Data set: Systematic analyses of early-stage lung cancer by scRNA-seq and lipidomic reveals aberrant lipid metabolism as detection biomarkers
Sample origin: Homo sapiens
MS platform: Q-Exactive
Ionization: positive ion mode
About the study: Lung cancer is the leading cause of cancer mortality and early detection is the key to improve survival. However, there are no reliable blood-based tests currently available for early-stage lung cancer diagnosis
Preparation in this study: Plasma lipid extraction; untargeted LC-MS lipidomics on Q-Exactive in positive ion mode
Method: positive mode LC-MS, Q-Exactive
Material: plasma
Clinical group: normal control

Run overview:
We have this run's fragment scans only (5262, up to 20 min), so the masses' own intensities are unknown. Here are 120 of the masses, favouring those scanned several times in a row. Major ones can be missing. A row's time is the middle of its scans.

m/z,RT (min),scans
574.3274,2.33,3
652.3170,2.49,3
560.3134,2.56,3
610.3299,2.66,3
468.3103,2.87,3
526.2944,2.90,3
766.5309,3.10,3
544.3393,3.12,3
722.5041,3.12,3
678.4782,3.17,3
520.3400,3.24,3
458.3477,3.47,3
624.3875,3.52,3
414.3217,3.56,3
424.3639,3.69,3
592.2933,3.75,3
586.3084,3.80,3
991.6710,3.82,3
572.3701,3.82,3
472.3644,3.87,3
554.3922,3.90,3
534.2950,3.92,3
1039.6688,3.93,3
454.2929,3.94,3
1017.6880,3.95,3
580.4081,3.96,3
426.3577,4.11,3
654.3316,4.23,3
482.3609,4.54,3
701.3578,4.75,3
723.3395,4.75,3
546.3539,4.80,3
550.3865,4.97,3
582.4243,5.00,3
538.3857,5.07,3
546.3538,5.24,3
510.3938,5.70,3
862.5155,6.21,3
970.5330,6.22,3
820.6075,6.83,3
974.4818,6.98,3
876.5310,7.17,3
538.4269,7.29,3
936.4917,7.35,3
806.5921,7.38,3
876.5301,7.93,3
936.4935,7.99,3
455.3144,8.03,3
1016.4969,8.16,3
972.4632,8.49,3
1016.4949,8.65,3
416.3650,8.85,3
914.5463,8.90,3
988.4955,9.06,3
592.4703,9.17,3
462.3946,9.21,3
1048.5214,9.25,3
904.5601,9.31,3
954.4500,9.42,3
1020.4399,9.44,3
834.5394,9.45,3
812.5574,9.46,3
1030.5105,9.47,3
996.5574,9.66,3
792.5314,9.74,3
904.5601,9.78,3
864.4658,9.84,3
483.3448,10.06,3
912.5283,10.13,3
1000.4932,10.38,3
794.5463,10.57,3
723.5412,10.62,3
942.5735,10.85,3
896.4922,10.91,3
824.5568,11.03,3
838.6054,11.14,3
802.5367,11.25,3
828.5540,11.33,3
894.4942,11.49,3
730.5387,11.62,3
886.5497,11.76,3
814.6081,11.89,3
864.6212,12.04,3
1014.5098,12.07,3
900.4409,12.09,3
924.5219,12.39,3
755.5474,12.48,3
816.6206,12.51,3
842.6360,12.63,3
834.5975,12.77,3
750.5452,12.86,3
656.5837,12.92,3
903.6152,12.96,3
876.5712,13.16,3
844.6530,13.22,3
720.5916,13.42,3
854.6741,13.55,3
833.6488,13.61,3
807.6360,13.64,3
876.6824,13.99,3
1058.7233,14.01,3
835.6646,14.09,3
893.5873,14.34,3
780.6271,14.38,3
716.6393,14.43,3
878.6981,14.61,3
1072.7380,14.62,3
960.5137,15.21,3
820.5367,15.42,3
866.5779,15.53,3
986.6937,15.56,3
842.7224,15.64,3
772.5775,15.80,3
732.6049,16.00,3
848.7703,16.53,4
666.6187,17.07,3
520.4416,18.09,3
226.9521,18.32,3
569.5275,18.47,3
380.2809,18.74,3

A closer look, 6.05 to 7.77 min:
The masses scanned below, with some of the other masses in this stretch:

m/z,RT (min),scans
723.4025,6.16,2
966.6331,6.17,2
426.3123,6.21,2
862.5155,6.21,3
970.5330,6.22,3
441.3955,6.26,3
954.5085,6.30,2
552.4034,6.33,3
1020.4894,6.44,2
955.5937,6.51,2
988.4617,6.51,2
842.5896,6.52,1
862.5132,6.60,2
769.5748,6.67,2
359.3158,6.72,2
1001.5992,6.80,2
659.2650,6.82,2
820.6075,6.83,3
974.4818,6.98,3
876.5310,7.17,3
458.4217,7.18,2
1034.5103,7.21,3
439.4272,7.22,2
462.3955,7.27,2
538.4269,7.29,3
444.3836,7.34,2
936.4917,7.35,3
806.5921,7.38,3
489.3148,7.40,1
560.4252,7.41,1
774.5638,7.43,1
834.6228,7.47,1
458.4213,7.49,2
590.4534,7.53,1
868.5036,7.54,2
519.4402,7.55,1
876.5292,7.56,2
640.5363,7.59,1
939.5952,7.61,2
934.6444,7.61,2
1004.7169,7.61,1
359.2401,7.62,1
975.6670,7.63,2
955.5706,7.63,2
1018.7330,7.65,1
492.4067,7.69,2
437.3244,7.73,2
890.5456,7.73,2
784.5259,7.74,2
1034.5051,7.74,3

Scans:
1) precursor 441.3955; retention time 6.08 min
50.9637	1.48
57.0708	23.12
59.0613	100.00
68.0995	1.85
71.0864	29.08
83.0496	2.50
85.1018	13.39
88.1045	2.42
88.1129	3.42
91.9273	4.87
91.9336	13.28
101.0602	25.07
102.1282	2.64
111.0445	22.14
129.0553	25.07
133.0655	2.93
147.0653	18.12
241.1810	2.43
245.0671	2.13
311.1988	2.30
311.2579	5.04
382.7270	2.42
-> Assigned product ions: 147.0653 C6H11O4+, 129.0553 C6H9O3+, 111.0445 C6H7O2+, 101.0602 C5H9O2+, 71.0864 C5H11+, 57.0708 C4H9+. Likely formula C27H52O4 ([M+H]+, ion C27H53O4+). Confidence 0.90. Class: Fatty Acyls.
Structure candidates for C27H52O4 [M+H]+, most likely first:
14% CCCCCCCCCCCCCOC(=O)CCCCC(=O)OCCCCCCCC (in silico)
86% other

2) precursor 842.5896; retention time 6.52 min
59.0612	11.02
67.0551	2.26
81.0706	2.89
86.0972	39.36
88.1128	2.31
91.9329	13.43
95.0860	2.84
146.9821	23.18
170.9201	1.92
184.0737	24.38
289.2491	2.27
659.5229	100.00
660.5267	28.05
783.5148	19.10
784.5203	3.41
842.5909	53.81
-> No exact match. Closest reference: PC 34:0 ([M+Na]+ 784.5827), shifted by +58.0055 (+C2H2O2). Ion C44H86NNaO10P+, neutral C44H86NO10P. The scaffold is a hypothesis.

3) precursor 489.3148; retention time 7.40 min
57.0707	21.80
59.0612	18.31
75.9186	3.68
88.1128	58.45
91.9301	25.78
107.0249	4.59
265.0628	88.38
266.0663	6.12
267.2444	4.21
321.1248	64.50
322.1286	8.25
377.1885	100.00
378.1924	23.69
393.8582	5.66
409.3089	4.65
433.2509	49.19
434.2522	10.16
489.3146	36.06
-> Likely formula C29H45O4P ([M+H]+, ion C29H46O4P+). Confidence 0.88. Class: Organic phosphoric acids and derivatives. A better scan would help confirm this.

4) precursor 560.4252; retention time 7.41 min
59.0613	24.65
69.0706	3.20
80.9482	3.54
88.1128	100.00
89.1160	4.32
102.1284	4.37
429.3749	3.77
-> Low-mass fragments fit 88.1128 C5H14N+, 59.0613 C2H7N2+.

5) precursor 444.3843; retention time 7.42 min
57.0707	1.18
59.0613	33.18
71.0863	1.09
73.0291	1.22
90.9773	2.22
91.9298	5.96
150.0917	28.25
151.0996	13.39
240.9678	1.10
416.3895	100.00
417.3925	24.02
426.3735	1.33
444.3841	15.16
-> Precursor loses CO to 416.3895. Low-mass fragments fit 59.0613 C2H7N2+.

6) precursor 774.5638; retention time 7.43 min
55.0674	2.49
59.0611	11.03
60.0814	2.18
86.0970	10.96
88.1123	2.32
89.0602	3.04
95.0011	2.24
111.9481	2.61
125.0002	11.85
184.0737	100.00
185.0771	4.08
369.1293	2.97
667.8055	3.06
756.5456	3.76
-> Peaks explained: 125.0002 C2H6O4P+, 86.0970 C5H12N+. Likely formula C42H80NO9P ([M+H]+, ion C42H81NO9P+). Confidence 0.84. Class: Glycerophospholipids.

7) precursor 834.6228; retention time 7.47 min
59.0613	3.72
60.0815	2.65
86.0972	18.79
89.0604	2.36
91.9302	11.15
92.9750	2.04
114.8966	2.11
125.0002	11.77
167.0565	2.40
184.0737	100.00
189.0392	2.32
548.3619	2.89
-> Assigned product ions: 125.0002 C2H6O4P+, 86.0972 C5H12N+. Tentatively the lipid PC 37:1;O2 (C45H88NO10P, [M+H]+). Confidence 0.50.

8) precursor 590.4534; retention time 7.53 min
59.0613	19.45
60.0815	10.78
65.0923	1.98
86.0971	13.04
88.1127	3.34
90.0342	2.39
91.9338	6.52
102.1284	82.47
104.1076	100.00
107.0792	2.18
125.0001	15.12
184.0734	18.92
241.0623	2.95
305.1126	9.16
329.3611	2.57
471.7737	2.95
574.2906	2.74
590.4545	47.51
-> Assigned ions: 125.0001 C2H6O4P+, 104.1076 C5H14NO+, 102.1284 C6H16N+, 86.0971 C5H12N+, 60.0815 C3H10N+. Probably LPC O-24:2, C32H64NO6P, as [M+H]+. Confidence 0.81.

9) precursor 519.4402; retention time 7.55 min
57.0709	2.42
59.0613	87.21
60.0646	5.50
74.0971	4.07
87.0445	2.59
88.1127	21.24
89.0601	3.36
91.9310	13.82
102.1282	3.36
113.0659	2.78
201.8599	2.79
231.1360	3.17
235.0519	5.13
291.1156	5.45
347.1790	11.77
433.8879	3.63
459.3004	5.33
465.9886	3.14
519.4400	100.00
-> The ion is C31H60NaO4+. This ion alone may not settle the call. Some main peaks are unassigned, so the spectrum may be mixed.

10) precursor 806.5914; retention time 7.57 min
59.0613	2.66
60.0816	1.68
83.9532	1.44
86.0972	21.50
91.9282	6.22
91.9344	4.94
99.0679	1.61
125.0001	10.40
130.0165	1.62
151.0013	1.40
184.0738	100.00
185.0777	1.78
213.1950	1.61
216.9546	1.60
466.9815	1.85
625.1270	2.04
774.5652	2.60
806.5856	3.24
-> Assigned ions: 125.0001 C2H6O4P+, 86.0972 C5H12N+. Tentatively the lipid PC 35:1;O2 (C43H84NO10P, [M+H]+). Confidence 0.57.

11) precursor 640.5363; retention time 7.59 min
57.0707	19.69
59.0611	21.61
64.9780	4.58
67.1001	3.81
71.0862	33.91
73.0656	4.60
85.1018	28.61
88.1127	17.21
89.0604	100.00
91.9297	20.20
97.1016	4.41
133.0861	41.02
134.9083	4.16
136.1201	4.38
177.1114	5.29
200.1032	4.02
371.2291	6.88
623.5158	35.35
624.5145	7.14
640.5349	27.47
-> Peaks explained: 623.5158 C34H71O9+, 371.2291 C16H35O9+, 85.1018 C6H13+, 73.0656 C4H9O+, 71.0862 C5H11+, 57.0707 C4H9+. Tentatively CCCCCCCCCCCCCCCCCCOCCOCCOCCOCCOCCOCCOCCOCCO or a related isomer (C34H70O9, [M+NH4]+). Confidence 0.63. Class: Organooxygen compounds.

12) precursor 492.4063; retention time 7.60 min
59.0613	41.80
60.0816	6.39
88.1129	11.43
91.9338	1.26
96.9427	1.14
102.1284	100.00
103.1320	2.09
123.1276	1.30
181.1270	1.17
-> Assigned product ions: 102.1284 C6H16N+, 88.1129 C5H14N+, 60.0816 C3H10N+. Ion formula probably C30H54NO4+. Confidence 0.65.

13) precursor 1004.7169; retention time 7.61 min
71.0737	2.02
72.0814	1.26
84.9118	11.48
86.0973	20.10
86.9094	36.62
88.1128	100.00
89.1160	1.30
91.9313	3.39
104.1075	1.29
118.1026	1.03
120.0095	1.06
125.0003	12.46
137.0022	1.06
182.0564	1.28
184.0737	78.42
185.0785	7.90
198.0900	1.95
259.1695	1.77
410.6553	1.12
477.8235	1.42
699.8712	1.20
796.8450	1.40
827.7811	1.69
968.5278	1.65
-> Low-mass fragments fit 88.1128 C5H14N+, 86.0973 C5H12N+.

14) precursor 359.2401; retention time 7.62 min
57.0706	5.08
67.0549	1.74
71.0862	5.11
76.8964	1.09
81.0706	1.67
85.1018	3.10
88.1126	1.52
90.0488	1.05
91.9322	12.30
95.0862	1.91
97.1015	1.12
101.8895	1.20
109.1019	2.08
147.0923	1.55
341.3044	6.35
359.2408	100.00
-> The ion is C17H36NaO6+. This ion alone may not settle the call.

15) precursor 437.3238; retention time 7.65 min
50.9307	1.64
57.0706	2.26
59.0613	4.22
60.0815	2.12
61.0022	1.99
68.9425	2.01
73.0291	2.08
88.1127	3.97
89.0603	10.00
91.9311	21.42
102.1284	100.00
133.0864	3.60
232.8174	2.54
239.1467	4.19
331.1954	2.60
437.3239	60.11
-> Low-mass fragments fit 102.1284 C6H16N+, 89.0603 C4H9O2+.

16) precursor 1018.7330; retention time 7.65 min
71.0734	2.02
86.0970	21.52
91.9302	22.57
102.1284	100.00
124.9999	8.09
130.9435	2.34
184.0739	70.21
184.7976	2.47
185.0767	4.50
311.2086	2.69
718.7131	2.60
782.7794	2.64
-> Low-mass fragments fit 102.1284 C6H16N+, 86.0970 C5H12N+.

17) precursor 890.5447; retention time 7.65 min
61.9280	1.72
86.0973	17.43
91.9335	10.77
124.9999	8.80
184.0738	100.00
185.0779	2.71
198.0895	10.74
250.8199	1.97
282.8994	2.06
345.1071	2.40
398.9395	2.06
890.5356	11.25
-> Ion formula probably C47H82NNaO11P+. This ion alone may not settle the call. Confidence 0.67.

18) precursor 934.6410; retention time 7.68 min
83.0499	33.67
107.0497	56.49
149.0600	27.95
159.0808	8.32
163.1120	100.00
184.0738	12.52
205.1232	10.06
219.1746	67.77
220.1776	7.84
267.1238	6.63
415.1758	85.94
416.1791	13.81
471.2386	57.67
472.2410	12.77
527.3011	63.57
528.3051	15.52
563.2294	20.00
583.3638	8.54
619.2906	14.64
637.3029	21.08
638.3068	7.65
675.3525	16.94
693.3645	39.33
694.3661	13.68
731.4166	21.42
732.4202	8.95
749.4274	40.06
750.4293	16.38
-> Fragments: 527.3011 C31H43O7+, 415.1758 C23H27O7+, 219.1746 C15H23O+, 163.1120 C11H15O+. Likely CC(C)(C)c1cc(CCC(=O)OCC(CO)(COC(=O)CCc2cc(C(C)(C)C)c(O)c(C(C)(C)C)c2)COC(=O)CCc2cc(C(C)(C)C)c(O)c(C(C)(C)C)c2)cc(C(C)(C)C)c1O (C56H84O10, [M+NH4]+). Confidence 0.74.
Structure candidates for C56H84O10 [M+NH4]+, most likely first:
74% CC(C)(C)c1cc(CCC(=O)OCC(CO)(COC(=O)CCc2cc(C(C)(C)C)c(O)c(C(C)(C)C)c2)COC(=O)CCc2cc(C(C)(C)C)c(O)c(C(C)(C)C)c2)cc(C(C)(C)C)c1O
26% other

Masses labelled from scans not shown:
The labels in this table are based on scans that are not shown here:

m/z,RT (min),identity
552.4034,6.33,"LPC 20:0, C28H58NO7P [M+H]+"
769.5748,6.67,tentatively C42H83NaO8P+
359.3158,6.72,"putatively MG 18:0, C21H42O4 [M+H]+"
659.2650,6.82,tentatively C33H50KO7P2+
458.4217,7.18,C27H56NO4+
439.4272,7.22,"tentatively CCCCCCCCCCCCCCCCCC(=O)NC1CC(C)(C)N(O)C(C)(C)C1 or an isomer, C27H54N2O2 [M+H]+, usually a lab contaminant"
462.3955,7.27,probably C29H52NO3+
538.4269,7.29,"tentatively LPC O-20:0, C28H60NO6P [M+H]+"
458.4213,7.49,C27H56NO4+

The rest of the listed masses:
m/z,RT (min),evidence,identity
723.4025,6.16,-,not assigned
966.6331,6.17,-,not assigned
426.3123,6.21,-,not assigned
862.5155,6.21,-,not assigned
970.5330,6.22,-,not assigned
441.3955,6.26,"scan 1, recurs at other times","probably C27H52O4 [M+H]+ (perhaps background, or a peak's tail)"
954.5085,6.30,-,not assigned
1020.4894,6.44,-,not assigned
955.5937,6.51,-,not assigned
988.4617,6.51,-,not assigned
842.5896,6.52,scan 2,probably C44H86NO10P [M+Na]+
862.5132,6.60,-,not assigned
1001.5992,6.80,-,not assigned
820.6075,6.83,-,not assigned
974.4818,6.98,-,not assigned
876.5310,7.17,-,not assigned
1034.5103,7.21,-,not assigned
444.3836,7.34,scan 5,not assigned
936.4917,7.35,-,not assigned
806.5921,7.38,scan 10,"tentatively PC 35:1;O2, C43H84NO10P [M+H]+"
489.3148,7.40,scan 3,probably C29H45O4P [M+H]+
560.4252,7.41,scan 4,not assigned
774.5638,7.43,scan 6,probably C42H80NO9P [M+H]+
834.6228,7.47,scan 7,"tentatively PC 37:1;O2, C45H88NO10P [M+H]+"
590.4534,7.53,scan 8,"likely LPC O-24:2, C32H64NO6P [M+H]+"
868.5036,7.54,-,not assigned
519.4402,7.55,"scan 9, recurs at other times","probably C31H60NaO4+ (the spectrum may be mixed) (perhaps background, or a peak's tail)"
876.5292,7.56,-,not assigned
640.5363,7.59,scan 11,"tentatively CCCCCCCCCCCCCCCCCCOCCOCCOCCOCCOCCOCCOCCOCCO or an isomer, C34H70O9 [M+NH4]+, usually a lab contaminant"
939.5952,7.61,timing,"probably [M+Na]+ of the molecule that gives 934.6444 (C56H84O10), usually a lab contaminant"
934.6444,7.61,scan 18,"likely CC(C)(C)c1cc(CCC(=O)OCC(CO)(COC(=O)CCc2cc(C(C)(C)C)c(O)c(C(C)(C)C)c2)COC(=O)CCc2cc(C(C)(C)C)c(O)c(C(C)(C)C)c2)cc(C(C)(C)C)c1O, C56H84O10 [M+NH4]+, usually a lab contaminant"
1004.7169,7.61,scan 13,not assigned
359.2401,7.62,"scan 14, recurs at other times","probably C17H36NaO6+ (perhaps background, or a peak's tail)"
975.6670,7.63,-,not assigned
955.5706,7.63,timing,"probably [M+K]+ of the molecule that gives 934.6444 (C56H84O10), usually a lab contaminant"
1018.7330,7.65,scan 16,not assigned
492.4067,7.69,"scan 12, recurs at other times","tentatively C30H54NO4+ (perhaps background, or a peak's tail)"
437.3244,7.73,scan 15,not assigned
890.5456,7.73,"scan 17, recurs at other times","tentatively C47H82NNaO11P+ (perhaps background, or a peak's tail)"
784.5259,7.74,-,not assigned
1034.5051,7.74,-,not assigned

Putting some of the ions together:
- At 7.61 min, 3 masses probably come from one molecule, likely CC(C)(C)c1cc(CCC(=O)OCC(CO)(COC(=O)CCc2cc(C(C)(C)C)c(O)c(C(C)(C)C)c2)COC(=O)CCc2cc(C(C)(C)C)c(O)c(C(C)(C)C)c2)cc(C(C)(C)C)c1O (C56H84O10), usually a lab contaminant: 934.6444 [M+NH4]+, 939.5952 [M+Na]+ and 955.5706 [M+K]+.